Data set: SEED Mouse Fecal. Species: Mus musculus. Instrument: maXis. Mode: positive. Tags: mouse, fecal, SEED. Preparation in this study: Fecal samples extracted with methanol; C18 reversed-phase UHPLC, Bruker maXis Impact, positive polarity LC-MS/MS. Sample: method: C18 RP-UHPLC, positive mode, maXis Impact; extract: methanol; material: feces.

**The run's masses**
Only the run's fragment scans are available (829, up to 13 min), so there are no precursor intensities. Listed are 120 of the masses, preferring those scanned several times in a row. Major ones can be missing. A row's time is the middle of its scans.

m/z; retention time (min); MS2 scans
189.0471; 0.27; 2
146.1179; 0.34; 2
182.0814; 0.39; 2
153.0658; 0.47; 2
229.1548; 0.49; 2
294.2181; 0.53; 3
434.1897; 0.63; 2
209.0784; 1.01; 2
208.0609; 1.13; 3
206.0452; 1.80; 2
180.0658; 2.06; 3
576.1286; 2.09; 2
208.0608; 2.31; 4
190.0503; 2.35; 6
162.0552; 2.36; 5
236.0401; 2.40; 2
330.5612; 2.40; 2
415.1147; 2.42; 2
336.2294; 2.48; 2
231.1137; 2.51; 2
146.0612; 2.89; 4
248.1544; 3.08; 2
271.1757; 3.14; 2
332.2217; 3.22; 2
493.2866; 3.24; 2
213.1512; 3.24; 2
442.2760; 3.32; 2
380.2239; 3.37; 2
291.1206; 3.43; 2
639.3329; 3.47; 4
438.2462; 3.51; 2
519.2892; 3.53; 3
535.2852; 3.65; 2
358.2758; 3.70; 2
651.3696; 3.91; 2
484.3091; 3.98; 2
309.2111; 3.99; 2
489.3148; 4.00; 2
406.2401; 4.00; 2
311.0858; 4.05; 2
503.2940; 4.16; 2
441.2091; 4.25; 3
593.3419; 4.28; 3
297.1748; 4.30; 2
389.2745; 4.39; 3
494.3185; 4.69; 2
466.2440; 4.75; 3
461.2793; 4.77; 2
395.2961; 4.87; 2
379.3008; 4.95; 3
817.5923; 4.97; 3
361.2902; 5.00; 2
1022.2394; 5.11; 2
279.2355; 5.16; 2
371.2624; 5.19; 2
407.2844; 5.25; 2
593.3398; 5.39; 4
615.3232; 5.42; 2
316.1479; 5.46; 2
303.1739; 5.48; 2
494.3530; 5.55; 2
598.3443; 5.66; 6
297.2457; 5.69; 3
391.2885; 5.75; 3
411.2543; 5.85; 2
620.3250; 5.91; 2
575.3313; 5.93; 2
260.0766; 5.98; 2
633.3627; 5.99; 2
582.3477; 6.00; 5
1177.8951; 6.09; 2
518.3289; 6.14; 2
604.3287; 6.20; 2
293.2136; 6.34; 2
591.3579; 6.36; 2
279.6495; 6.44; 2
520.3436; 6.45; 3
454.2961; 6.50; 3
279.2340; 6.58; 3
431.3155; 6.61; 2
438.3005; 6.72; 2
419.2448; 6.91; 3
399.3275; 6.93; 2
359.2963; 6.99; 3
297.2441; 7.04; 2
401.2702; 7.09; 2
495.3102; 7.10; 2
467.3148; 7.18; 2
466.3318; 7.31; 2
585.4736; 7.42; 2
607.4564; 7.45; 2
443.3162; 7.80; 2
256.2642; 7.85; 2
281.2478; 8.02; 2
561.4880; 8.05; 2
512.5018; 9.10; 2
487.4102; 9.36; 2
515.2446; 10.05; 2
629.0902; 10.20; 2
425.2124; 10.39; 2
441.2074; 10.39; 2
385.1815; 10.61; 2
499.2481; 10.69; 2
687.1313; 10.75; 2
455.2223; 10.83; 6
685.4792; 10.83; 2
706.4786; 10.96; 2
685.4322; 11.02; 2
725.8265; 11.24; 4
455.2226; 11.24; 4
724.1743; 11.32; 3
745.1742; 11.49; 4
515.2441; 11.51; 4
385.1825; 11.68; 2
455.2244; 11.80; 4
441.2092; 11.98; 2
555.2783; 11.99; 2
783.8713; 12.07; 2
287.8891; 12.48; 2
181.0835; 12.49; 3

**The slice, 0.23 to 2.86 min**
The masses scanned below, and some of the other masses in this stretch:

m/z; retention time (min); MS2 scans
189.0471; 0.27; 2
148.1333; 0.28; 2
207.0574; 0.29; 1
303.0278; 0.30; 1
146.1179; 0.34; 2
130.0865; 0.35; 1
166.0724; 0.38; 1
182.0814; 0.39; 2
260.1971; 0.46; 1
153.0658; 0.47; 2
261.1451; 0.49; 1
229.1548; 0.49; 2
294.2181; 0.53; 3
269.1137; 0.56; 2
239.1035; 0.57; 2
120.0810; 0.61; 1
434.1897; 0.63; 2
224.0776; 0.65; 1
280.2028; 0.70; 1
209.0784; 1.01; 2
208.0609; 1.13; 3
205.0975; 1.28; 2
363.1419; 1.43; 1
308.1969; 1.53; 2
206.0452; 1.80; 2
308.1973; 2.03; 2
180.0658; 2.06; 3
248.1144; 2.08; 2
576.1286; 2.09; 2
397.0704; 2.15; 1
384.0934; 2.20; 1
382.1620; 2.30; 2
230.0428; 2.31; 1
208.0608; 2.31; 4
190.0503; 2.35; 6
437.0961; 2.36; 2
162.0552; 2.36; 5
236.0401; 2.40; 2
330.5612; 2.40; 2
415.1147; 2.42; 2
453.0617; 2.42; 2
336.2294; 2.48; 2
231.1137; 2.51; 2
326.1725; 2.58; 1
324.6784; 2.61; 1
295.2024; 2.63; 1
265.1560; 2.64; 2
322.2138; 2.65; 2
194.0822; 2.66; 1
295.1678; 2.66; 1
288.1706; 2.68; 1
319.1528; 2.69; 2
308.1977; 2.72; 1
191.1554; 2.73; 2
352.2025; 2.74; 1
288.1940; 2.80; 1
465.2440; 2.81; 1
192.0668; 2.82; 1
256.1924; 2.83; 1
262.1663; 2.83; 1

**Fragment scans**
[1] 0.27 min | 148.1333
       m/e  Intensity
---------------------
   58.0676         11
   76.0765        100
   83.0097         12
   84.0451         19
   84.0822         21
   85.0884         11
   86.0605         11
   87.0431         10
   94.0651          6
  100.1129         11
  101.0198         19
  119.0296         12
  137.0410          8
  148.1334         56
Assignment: Tentative composition C7H18NO2+. (p = 0.59).
Peak assignments: 148.1334 C7H18NO2+ (precursor); 100.1129 C6H14N+ (loss of CH4O2); 86.0605 C4H8NO+; 84.0822 C5H10N+; 76.0765 C3H10NO+ (loss of C4H8O)

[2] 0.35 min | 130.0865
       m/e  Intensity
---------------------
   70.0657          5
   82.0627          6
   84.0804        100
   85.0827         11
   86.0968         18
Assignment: Likely formula C6H11NO2 ([M+H]+, ion C6H12NO2+). (p = 0.98).
Peak assignments: 86.0968 C5H12N+ (loss of CO2); 84.0804 C5H10N+ (loss of CH2O2); 70.0657 C4H8N+ (loss of C2H4O2)

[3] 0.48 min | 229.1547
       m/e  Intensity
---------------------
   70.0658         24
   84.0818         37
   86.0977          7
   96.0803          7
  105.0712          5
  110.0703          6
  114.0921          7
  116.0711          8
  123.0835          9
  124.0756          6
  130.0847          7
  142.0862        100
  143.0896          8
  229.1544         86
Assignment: Tentatively Tmap, CC(C(=O)N1CCCC1C(=O)[O-])[N+](C)(C)C (C11H21N2O3, [M]+). (p = 0.66). Likely class: Carboxylic acids and derivatives.
Peak assignments: 229.1544 C11H21N2O3+ (precursor); 142.0862 C7H12NO2+ (loss of C4H9NO); 124.0756 C7H10NO+ (loss of C4H11NO2); 116.0711 C5H10NO2+ (loss of C6H11NO); 114.0921 C6H12NO+ (loss of C5H9NO2); 105.0712 C8H9+; 96.0803 C6H10N+ (loss of C5H11NO3); 86.0977 C5H12N+ (loss of C6H9NO3); 84.0818 C5H10N+ (loss of C6H11NO3); 70.0658 C4H8N+ (loss of C7H13NO3)
Structure candidates for C11H20N2O3 [M]+, most likely first: 0.66 Tmap, CC(C(=O)N1CCCC1C(=O)[O-])[N+](C)(C)C; 0.34 other

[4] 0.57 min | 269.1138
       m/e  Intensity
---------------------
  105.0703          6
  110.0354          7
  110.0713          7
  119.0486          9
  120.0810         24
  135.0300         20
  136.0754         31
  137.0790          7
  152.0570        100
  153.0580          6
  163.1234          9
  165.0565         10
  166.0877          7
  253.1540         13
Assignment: Tentatively Ser-Tyr, NC(CO)C(=O)NC(Cc1ccc(O)cc1)C(=O)O or a related isomer (C12H16N2O5, [M+H]+). (p = 0.63).
Peak assignments: 166.0877 C9H12NO2+ (loss of C3H5NO3); 165.0565 C9H9O3+ (loss of C3H8N2O2); 163.1234 C10H15N2+ (loss of C2H2O5); 152.0570 C4H10NO5+ (loss of C8H7N); 136.0754 C8H10NO+ (loss of C4H7NO4); 135.0300 C4H7O5+ (loss of C8H10N2); 120.0810 C8H10N+ (loss of C4H7NO5); 119.0486 C8H7O+ (loss of C4H10N2O4); 105.0703 C8H9+ (loss of C4H8N2O5)
Structure candidates for C12H16N2O5 [M+H]+, most likely first: 0.26 Ser-Tyr, NC(CO)C(=O)NC(Cc1ccc(O)cc1)C(=O)O; 0.74 other

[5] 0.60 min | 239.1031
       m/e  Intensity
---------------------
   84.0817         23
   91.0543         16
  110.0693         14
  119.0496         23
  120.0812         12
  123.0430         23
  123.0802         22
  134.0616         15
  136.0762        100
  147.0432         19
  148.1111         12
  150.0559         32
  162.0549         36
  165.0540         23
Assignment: Likely Gly-Tyr, NCC(=O)NC(Cc1ccc(O)cc1)C(=O)O or a close isomer (C11H14N2O4, [M+H]+). (p = 0.81).
Peak assignments: 165.0540 C9H9O3+ (loss of C2H6N2O); 162.0549 C9H8NO2+ (loss of C2H7NO2); 150.0559 C8H8NO2+ (loss of C3H7NO2); 148.1111 C10H14N+ (loss of CHNO4); 147.0432 C9H7O2+ (loss of C2H8N2O2); 136.0762 C8H10NO+ (loss of C3H5NO3); 134.0616 C8H8NO+ (loss of C3H7NO3); 123.0802 C8H11O+ (loss of C3H4N2O3); 123.0430 C7H7O2+ (loss of C4H8N2O2); 120.0812 C8H10N+ (loss of C3H5NO4); 119.0496 C8H7O+ (loss of C3H8N2O3); 91.0543 C7H7+ (loss of C4H8N2O4); 84.0817 C5H10N+ (loss of C6H5NO4)

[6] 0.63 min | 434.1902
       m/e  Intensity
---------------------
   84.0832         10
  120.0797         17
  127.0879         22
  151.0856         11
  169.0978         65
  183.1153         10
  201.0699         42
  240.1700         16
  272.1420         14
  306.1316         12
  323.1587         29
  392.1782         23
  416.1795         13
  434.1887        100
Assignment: Likely formula C17H31N5O4S2 ([M+H]+, ion C17H32N5O4S2+). A better scan would help confirm this. (p = 0.81).
Peak assignments: 434.1887 C17H32N5O4S2+ (precursor); 416.1795 C17H30N5O3S2+ (loss of H2O); 392.1782 C15H30N5O3S2+ (loss of C2H2O); 183.1153 C9H15N2O2+; 169.0978 C8H13N2O2+; 127.0879 C6H11N2O+; 120.0797 C8H10N+

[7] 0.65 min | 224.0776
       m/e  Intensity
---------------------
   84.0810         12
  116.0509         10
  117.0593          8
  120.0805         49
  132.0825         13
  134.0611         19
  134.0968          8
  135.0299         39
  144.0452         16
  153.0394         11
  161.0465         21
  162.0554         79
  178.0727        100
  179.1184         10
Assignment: Likely formula C8H9N5O3 ([M+H]+, ion C8H10N5O3+). (p = 0.92).
Peak assignments: 178.0727 C7H8N5O+ (loss of CH2O2); 161.0465 C7H5N4O+ (loss of CH5NO2); 135.0299 C5H3N4O+ (loss of C3H7NO2); 84.0810 C5H10N+ (loss of C3N4O3)
Structure candidates for C8H9N5O3 [M+H]+, most likely first: 0.47 2-[(6-oxo-1,7-dihydropurin-2-yl)amino]propanoic acid, CC(Nc1nc2nc[nH]c2c(=O)[nH]1)C(=O)O; 0.04 2-(2-amino-6-oxo-1H-purin-7-yl)propanoic acid, CC(C(=O)O)n1cnc2nc(N)[nH]c(=O)c21; 0.49 other

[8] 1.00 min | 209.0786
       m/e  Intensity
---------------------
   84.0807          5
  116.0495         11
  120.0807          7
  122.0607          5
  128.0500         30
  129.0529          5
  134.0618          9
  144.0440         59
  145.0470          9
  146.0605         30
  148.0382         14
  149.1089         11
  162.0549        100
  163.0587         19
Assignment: Unassigned.

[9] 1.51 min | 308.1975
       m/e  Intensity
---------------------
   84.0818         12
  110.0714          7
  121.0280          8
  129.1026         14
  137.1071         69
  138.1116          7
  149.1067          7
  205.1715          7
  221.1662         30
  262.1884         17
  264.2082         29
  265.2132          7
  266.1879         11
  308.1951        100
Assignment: Likely formula C16H25N3O3 ([M+H]+, ion C16H26N3O3+). A better scan would help confirm this. (p = 0.75).
Peak assignments: 308.1951 C16H26N3O3+ (precursor); 266.1879 C14H24N3O2+ (loss of C2H2O); 264.2082 C15H26N3O+ (loss of CO2); 221.1662 C13H21N2O+ (loss of C3H5NO2); 205.1715 C13H21N2+ (loss of C3H5NO3); 149.1067 C9H13N2+ (loss of C7H13NO3); 137.1071 C8H13N2+ (loss of C8H13NO3); 129.1026 C6H13N2O+ (loss of C10H13NO2); 121.0280 C7H5O2+ (loss of C9H21N3O); 110.0714 C5H8N3+ (loss of C11H18O3); 84.0818 C5H10N+

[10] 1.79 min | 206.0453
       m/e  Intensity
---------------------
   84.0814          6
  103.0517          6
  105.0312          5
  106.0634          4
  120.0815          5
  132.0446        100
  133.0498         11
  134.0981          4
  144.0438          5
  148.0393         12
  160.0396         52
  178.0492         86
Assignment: Likely xanthurenic acid, O=C(O)c1cc(O)c2cccc(O)c2n1 (C10H7NO4, [M+H]+). (p = 0.74).
Peak assignments: 178.0492 C9H8NO3+ (loss of CO); 160.0396 C9H6NO2+ (loss of CH2O2); 148.0393 C8H6NO2+ (loss of C2H2O2); 144.0438 C9H6NO+ (loss of CH2O3); 132.0446 C8H6NO+ (loss of C2H2O3)
Structure candidates for C10H7NO4 [M+H]+, most likely first: 0.74 xanthurenic acid, O=C(O)c1cc(O)c2cccc(O)c2n1; 0.26 other

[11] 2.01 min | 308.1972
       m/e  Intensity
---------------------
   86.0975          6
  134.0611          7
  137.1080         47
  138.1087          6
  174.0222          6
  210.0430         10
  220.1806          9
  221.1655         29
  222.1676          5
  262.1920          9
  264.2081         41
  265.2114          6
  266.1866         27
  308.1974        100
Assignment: Likely formula C16H25N3O3 ([M+H]+, ion C16H26N3O3+). (p = 0.76). Likely class: Carboxylic acids and derivatives. A better scan would help confirm this.
Peak assignments: 308.1974 C16H26N3O3+ (precursor); 266.1866 C14H24N3O2+ (loss of C2H2O); 264.2081 C15H26N3O+ (loss of CO2); 262.1920 C15H24N3O+ (loss of CH2O2); 221.1655 C13H21N2O+ (loss of C3H5NO2); 220.1806 C13H22N3+ (loss of C3H4O3); 137.1080 C8H13N2+ (loss of C8H13NO3); 134.0611 C8H8NO+ (loss of C8H18N2O2); 86.0975 C5H12N+

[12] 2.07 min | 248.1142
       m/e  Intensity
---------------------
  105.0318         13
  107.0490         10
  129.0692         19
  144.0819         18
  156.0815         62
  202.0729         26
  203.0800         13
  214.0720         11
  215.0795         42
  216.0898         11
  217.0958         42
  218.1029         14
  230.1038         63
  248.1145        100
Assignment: Likely formula C11H13N5O2 ([M+H]+, ion C11H14N5O2+). (p = 0.83).
Peak assignments: 248.1145 C11H14N5O2+ (precursor); 230.1038 C11H12N5O+ (loss of H2O); 218.1029 C10H12N5O+ (loss of CH2O); 216.0898 C10H10N5O+ (loss of CH4O); 214.0720 C10H8N5O+; 202.0729 C9H8N5O+ (loss of C2H6O); 107.0490 C7H7O+ (loss of C4H7N5O)
Structure candidates for C11H13N5O2 [M+H]+, most likely first: 0.14 CC(CO)c1cn2c3nc[nH]c3c(=O)n(C)c2n1 (in silico); 0.86 other

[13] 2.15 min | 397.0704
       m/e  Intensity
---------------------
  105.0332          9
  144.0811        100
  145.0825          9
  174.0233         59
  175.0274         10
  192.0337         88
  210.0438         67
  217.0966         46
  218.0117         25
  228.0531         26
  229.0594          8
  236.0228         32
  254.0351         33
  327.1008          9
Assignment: Tentative formulas, best first: C16H17N2O8S+, score 0.11.

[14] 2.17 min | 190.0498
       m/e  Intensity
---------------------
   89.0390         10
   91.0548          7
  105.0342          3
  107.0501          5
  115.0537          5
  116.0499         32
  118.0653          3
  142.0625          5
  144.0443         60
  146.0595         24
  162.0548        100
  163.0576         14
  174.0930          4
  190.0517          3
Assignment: Tentatively Kynurenic acid, O=C(O)c1cc(=O)c2ccccc2[nH]1 (C10H7NO3, [M+H]+). (p = 0.68). Likely class: Quinolines and derivatives.
Peak assignments: 190.0517 C10H8NO3+ (precursor); 162.0548 C9H8NO2+ (loss of CO); 146.0595 C9H8NO+ (loss of CO2); 144.0443 C9H6NO+ (loss of CH2O2); 116.0499 C8H6N+ (loss of C2H2O3); 115.0537 C9H7+ (loss of CHNO3); 107.0501 C7H7O+ (loss of C3HNO2); 91.0548 C7H7+ (loss of C3HNO3); 89.0390 C7H5+ (loss of C3H3NO3)
Structure candidates for C10H7NO3 [M+H]+, most likely first: 0.68 Kynurenic acid, O=C(O)c1cc(=O)c2ccccc2[nH]1; 0.05 8-hydroxy-2-quinolinecarboxylic acid, O=C(O)c1ccc2cccc(O)c2n1; 0.27 other

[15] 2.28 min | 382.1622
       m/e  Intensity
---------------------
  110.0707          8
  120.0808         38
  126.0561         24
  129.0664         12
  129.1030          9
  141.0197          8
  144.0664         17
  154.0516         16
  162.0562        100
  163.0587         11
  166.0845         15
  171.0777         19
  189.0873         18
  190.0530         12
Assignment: Tentatively Glu-Ser-Phe, NC(CCC(=O)O)C(=O)NC(CO)C(=O)NC(Cc1ccccc1)C(=O)O or a related isomer (C17H23N3O7, [M+H]+). (p = 0.51).
Peak assignments: 189.0873 C7H13N2O4+ (loss of C10H11NO3); 171.0777 C7H11N2O3+; 162.0562 C9H8NO2+; 154.0516 C7H8NO3+; 144.0664 C6H10NO3+; 141.0197 C6H5O4+; 129.1030 C6H13N2O+; 129.0664 C5H9N2O2+; 126.0561 C6H8NO2+; 120.0808 C8H10N+; 110.0707 C5H8N3+

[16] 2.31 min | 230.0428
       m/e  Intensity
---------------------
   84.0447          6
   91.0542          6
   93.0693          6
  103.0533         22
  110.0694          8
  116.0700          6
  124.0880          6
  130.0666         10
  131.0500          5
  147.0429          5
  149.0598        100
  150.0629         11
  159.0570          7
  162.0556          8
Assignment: Likely formula C10H9NO4 ([M+Na]+, ion C10H9NNaO4+). (p = 0.93). Likely class: Indoles and derivatives. Another ion of the same compound would help confirm this.
Peak assignments: 162.0556 C9H8NO2+ (loss of CHNaO2); 149.0598 C9H9O2+ (loss of CNNaO2); 131.0500 C9H7O+ (loss of CH2NNaO3); 93.0693 C7H9+ (loss of C3NNaO4); 91.0542 C7H7+ (loss of C3H2NNaO4); 84.0447 C4H6NO+ (loss of C6H3NaO3)

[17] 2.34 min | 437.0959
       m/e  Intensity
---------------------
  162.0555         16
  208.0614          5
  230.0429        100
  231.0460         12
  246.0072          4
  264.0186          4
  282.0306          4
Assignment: Appears at about the same time as scan 16, and together they fit one molecule, C10H9NO4, as [M+Na]+ there and [2M+Na]+ here. So this ion is probably C20H18N2NaO8+.
Peak assignments: 230.0429 C10H9NNaO4+; 162.0555 C9H8NO2+

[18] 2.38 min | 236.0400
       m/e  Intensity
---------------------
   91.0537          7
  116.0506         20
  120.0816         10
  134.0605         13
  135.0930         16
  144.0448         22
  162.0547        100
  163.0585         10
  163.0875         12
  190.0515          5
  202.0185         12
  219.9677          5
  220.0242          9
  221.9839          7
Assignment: Tentative formulas, best first: C11H10NO3S+, score 0.24.

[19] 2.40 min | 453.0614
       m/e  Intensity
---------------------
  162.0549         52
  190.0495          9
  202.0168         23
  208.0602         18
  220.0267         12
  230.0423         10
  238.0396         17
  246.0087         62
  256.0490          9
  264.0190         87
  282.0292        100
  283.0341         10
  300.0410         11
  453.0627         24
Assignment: Tentative formulas, best first: C18H17N2O10S+, score 0.23; C11H22N2O13PS+, score 0.08.

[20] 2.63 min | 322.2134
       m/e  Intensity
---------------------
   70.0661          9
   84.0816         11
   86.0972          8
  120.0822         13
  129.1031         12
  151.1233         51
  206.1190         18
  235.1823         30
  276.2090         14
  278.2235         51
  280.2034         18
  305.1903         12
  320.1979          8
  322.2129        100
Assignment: Tentative composition C17H28N3O3+. (p = 0.77).
Peak assignments: 322.2129 C17H28N3O3+ (precursor); 305.1903 C17H25N2O3+ (loss of NH3); 280.2034 C15H26N3O2+ (loss of C2H2O); 278.2235 C16H28N3O+ (loss of CO2); 276.2090 C16H26N3O+ (loss of CH2O2); 235.1823 C14H23N2O+ (loss of C3H5NO2); 206.1190 C12H16NO2+ (loss of C5H12N2O); 151.1233 C9H15N2+ (loss of C8H13NO3); 129.1031 C6H13N2O+ (loss of C11H15NO2); 120.0822 C8H10N+; 86.0972 C5H12N+; 84.0816 C5H10N+; 70.0661 C4H8N+
Structure candidates for C17H27N3O3 [M+H]+, most likely first: 0.16 CC(=O)NC(CCCCNCCCCc1cccnc1)C(=O)O (in silico); 0.84 other

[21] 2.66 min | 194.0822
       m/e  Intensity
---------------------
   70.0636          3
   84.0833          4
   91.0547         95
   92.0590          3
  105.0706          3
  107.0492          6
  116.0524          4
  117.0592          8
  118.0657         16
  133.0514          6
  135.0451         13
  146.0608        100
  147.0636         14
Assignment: Composition C10H12NO3+; not identified further. (p = 0.99).
Peak assignments: 146.0608 C9H8NO+ (loss of CH4O2); 135.0451 C8H7O2+ (loss of C2H5NO); 118.0657 C8H8N+ (loss of C2H4O3); 107.0492 C7H7O+ (loss of C3H5NO2); 91.0547 C7H7+ (loss of C3H5NO3)

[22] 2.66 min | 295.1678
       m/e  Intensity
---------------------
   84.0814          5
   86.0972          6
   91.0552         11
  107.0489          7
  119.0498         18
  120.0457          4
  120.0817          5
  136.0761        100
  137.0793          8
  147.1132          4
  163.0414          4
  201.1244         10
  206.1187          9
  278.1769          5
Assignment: Tentative: H-Tyr-Ile-OH (C15H22N2O4, [M+H]+), CCC(C)C(NC(=O)C(N)Cc1ccc(O)cc1)C(=O)O, or a close isomer. The spectrum does not separate it from H-Tyr-Leu-OH (CC(C)CC(NC(=O)C(N)Cc1ccc(O)cc1)C(=O)O). Belongs to Organic acids and derivatives > Carboxylic acids and derivatives.
Peak assignments: 147.1132 C6H15N2O2+ (loss of C9H8O2); 136.0761 C8H10NO+ (loss of C7H13NO3); 120.0817 C8H10N+ (loss of C7H13NO4); 120.0457 C7H6NO+ (loss of C8H17NO3); 119.0498 C8H7O+ (loss of C7H16N2O3); 107.0489 C7H7O+ (loss of C8H16N2O3); 91.0552 C7H7+; 86.0972 C5H12N+; 84.0814 C5H10N+

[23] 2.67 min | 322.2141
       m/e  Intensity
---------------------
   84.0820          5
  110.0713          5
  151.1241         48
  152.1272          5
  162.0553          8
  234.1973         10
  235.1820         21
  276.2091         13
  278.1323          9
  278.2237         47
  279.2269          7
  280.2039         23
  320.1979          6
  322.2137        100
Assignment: Tentative composition C17H28N3O3+. A better scan would help confirm this. (p = 0.90).
Peak assignments: 322.2137 C17H28N3O3+ (precursor); 280.2039 C15H26N3O2+ (loss of C2H2O); 278.2237 C16H28N3O+ (loss of CO2); 276.2091 C16H26N3O+ (loss of CH2O2); 235.1820 C14H23N2O+ (loss of C3H5NO2); 234.1973 C14H24N3+ (loss of C3H4O3); 162.0553 C9H8NO2+ (loss of C8H20N2O); 151.1241 C9H15N2+ (loss of C8H13NO3); 110.0713 C5H8N3+; 84.0820 C5H10N+

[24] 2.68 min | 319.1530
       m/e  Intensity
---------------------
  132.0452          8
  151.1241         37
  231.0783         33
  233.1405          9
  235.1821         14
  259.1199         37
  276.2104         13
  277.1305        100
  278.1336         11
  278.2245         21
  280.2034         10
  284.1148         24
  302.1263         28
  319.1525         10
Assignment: Tentative composition C14H19N6O3+. A better scan would help confirm this. (p = 0.75).
Peak assignments: 319.1525 C14H19N6O3+ (precursor); 302.1263 C14H16N5O3+ (loss of NH3); 284.1148 C14H14N5O2+ (loss of H2O + NH3); 277.1305 C13H17N4O3+ (loss of CH2N2); 259.1199 C13H15N4O2+ (loss of CH4N2O); 233.1405 C12H17N4O+ (loss of C2H2N2O2); 231.0783 C12H11N2O3+ (loss of C2H8N4); 151.1241 C9H15N2+ (loss of C5H4N4O3); 132.0452 C8H6NO+ (loss of C6H13N5O2)

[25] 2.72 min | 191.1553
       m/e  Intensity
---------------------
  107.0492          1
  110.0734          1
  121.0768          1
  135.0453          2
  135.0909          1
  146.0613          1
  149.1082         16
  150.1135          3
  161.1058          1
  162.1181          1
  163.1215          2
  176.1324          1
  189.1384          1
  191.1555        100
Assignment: Composition C12H19N2+; not identified further. A better scan would help confirm this. (p = 0.97).
Peak assignments: 191.1555 C12H19N2+ (precursor); 149.1082 C9H13N2+ (loss of C3H6); 135.0909 C8H11N2+ (loss of C4H8); 121.0768 C7H9N2+ (loss of C5H10)

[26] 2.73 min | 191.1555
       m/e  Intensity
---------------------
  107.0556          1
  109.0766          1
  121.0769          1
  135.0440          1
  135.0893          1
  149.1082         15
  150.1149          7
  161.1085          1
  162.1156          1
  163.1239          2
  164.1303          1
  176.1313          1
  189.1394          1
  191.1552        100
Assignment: Composition C12H19N2+; not identified further. (p = 0.99).
Peak assignments: 191.1552 C12H19N2+ (precursor); 163.1239 C10H15N2+ (loss of C2H4); 161.1085 C10H13N2+ (loss of C2H6); 149.1082 C9H13N2+ (loss of C3H6); 121.0769 C7H9N2+ (loss of C5H10); 109.0766 C6H9N2+ (loss of C6H10)

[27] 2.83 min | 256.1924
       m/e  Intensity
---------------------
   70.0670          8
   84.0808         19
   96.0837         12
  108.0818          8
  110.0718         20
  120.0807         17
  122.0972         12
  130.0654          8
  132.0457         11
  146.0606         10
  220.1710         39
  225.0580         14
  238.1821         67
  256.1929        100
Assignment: Tentative composition C14H26NO3+. (p = 0.80).
Peak assignments: 256.1929 C14H26NO3+ (precursor); 238.1821 C14H24NO2+ (loss of H2O); 220.1710 C14H22NO+ (loss of 2 H2O); 130.0654 C9H8N+; 122.0972 C8H12N+ (loss of C6H14O3); 120.0807 C8H10N+; 108.0818 C7H10N+ (loss of C7H16O3); 84.0808 C5H10N+ (loss of C9H16O3); 70.0670 C4H8N+ (loss of C10H18O3)

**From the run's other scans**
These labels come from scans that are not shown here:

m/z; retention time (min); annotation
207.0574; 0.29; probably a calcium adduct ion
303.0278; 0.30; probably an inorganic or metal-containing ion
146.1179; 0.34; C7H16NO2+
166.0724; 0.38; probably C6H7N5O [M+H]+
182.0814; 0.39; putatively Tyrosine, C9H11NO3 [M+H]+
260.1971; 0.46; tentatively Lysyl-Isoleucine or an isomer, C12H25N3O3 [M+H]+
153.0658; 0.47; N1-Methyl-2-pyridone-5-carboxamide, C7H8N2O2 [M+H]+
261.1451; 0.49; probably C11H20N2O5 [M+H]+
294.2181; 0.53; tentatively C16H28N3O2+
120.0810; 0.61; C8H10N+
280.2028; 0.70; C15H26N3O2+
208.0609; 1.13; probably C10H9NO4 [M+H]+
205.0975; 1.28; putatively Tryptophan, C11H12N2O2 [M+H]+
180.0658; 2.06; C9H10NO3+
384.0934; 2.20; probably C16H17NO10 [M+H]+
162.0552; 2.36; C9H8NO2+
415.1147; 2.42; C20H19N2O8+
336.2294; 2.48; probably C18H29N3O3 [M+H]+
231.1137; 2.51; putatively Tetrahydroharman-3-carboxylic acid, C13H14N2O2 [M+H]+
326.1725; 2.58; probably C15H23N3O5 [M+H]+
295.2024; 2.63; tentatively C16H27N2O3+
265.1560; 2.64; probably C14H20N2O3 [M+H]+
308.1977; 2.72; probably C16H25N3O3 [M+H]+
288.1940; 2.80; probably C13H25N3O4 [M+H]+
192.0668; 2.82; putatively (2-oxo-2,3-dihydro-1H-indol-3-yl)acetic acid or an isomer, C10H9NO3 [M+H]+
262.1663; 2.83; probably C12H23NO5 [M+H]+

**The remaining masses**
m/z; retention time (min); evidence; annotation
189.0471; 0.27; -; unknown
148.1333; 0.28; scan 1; tentatively C7H18NO2+
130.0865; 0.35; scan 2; probably C6H11NO2 [M+H]+
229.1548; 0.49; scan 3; tentatively Tmap, C11H21N2O3 [M]+
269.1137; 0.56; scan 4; tentatively Ser-Tyr or an isomer, C12H16N2O5 [M+H]+
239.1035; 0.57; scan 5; likely Gly-Tyr or an isomer, C11H14N2O4 [M+H]+
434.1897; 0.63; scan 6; probably C17H31N5O4S2 [M+H]+
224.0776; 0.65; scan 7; probably C8H9N5O3 [M+H]+
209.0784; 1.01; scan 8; unknown
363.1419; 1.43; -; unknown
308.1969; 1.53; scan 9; probably C16H25N3O3 [M+H]+
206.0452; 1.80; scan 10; likely xanthurenic acid, C10H7NO4 [M+H]+
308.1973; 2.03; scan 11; probably C16H25N3O3 [M+H]+
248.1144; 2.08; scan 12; probably C11H13N5O2 [M+H]+
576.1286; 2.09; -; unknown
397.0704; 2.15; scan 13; unknown
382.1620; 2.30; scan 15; tentatively Glu-Ser-Phe or an isomer, C17H23N3O7 [M+H]+
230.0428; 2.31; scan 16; probably C10H9NO4 [M+Na]+
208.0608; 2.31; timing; probably [M+H]+ of the molecule that gives 230.0428 (C10H9NO4)
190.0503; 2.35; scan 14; tentatively Kynurenic acid, C10H7NO3 [M+H]+
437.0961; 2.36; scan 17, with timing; probably [2M+Na]+ of the molecule that gives 230.0428 (C10H9NO4)
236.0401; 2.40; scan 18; unknown
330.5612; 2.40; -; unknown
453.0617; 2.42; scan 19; unknown
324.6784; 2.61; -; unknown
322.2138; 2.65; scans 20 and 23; tentatively C17H28N3O3+
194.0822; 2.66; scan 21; C10H12NO3+
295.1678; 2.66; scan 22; tentatively H-Tyr-Ile-OH or an isomer, C15H22N2O4 [M+H]+
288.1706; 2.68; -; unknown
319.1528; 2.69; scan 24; tentatively C14H19N6O3+
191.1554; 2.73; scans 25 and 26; probably C12H19N2+
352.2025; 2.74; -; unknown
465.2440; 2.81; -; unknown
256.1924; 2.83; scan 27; tentatively C14H26NO3+

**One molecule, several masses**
- At 2.31 min, 3 masses probably come from one molecule, C10H9NO4: 230.0428 [M+Na]+, 208.0608 [M+H]+ and 437.0961 [2M+Na]+.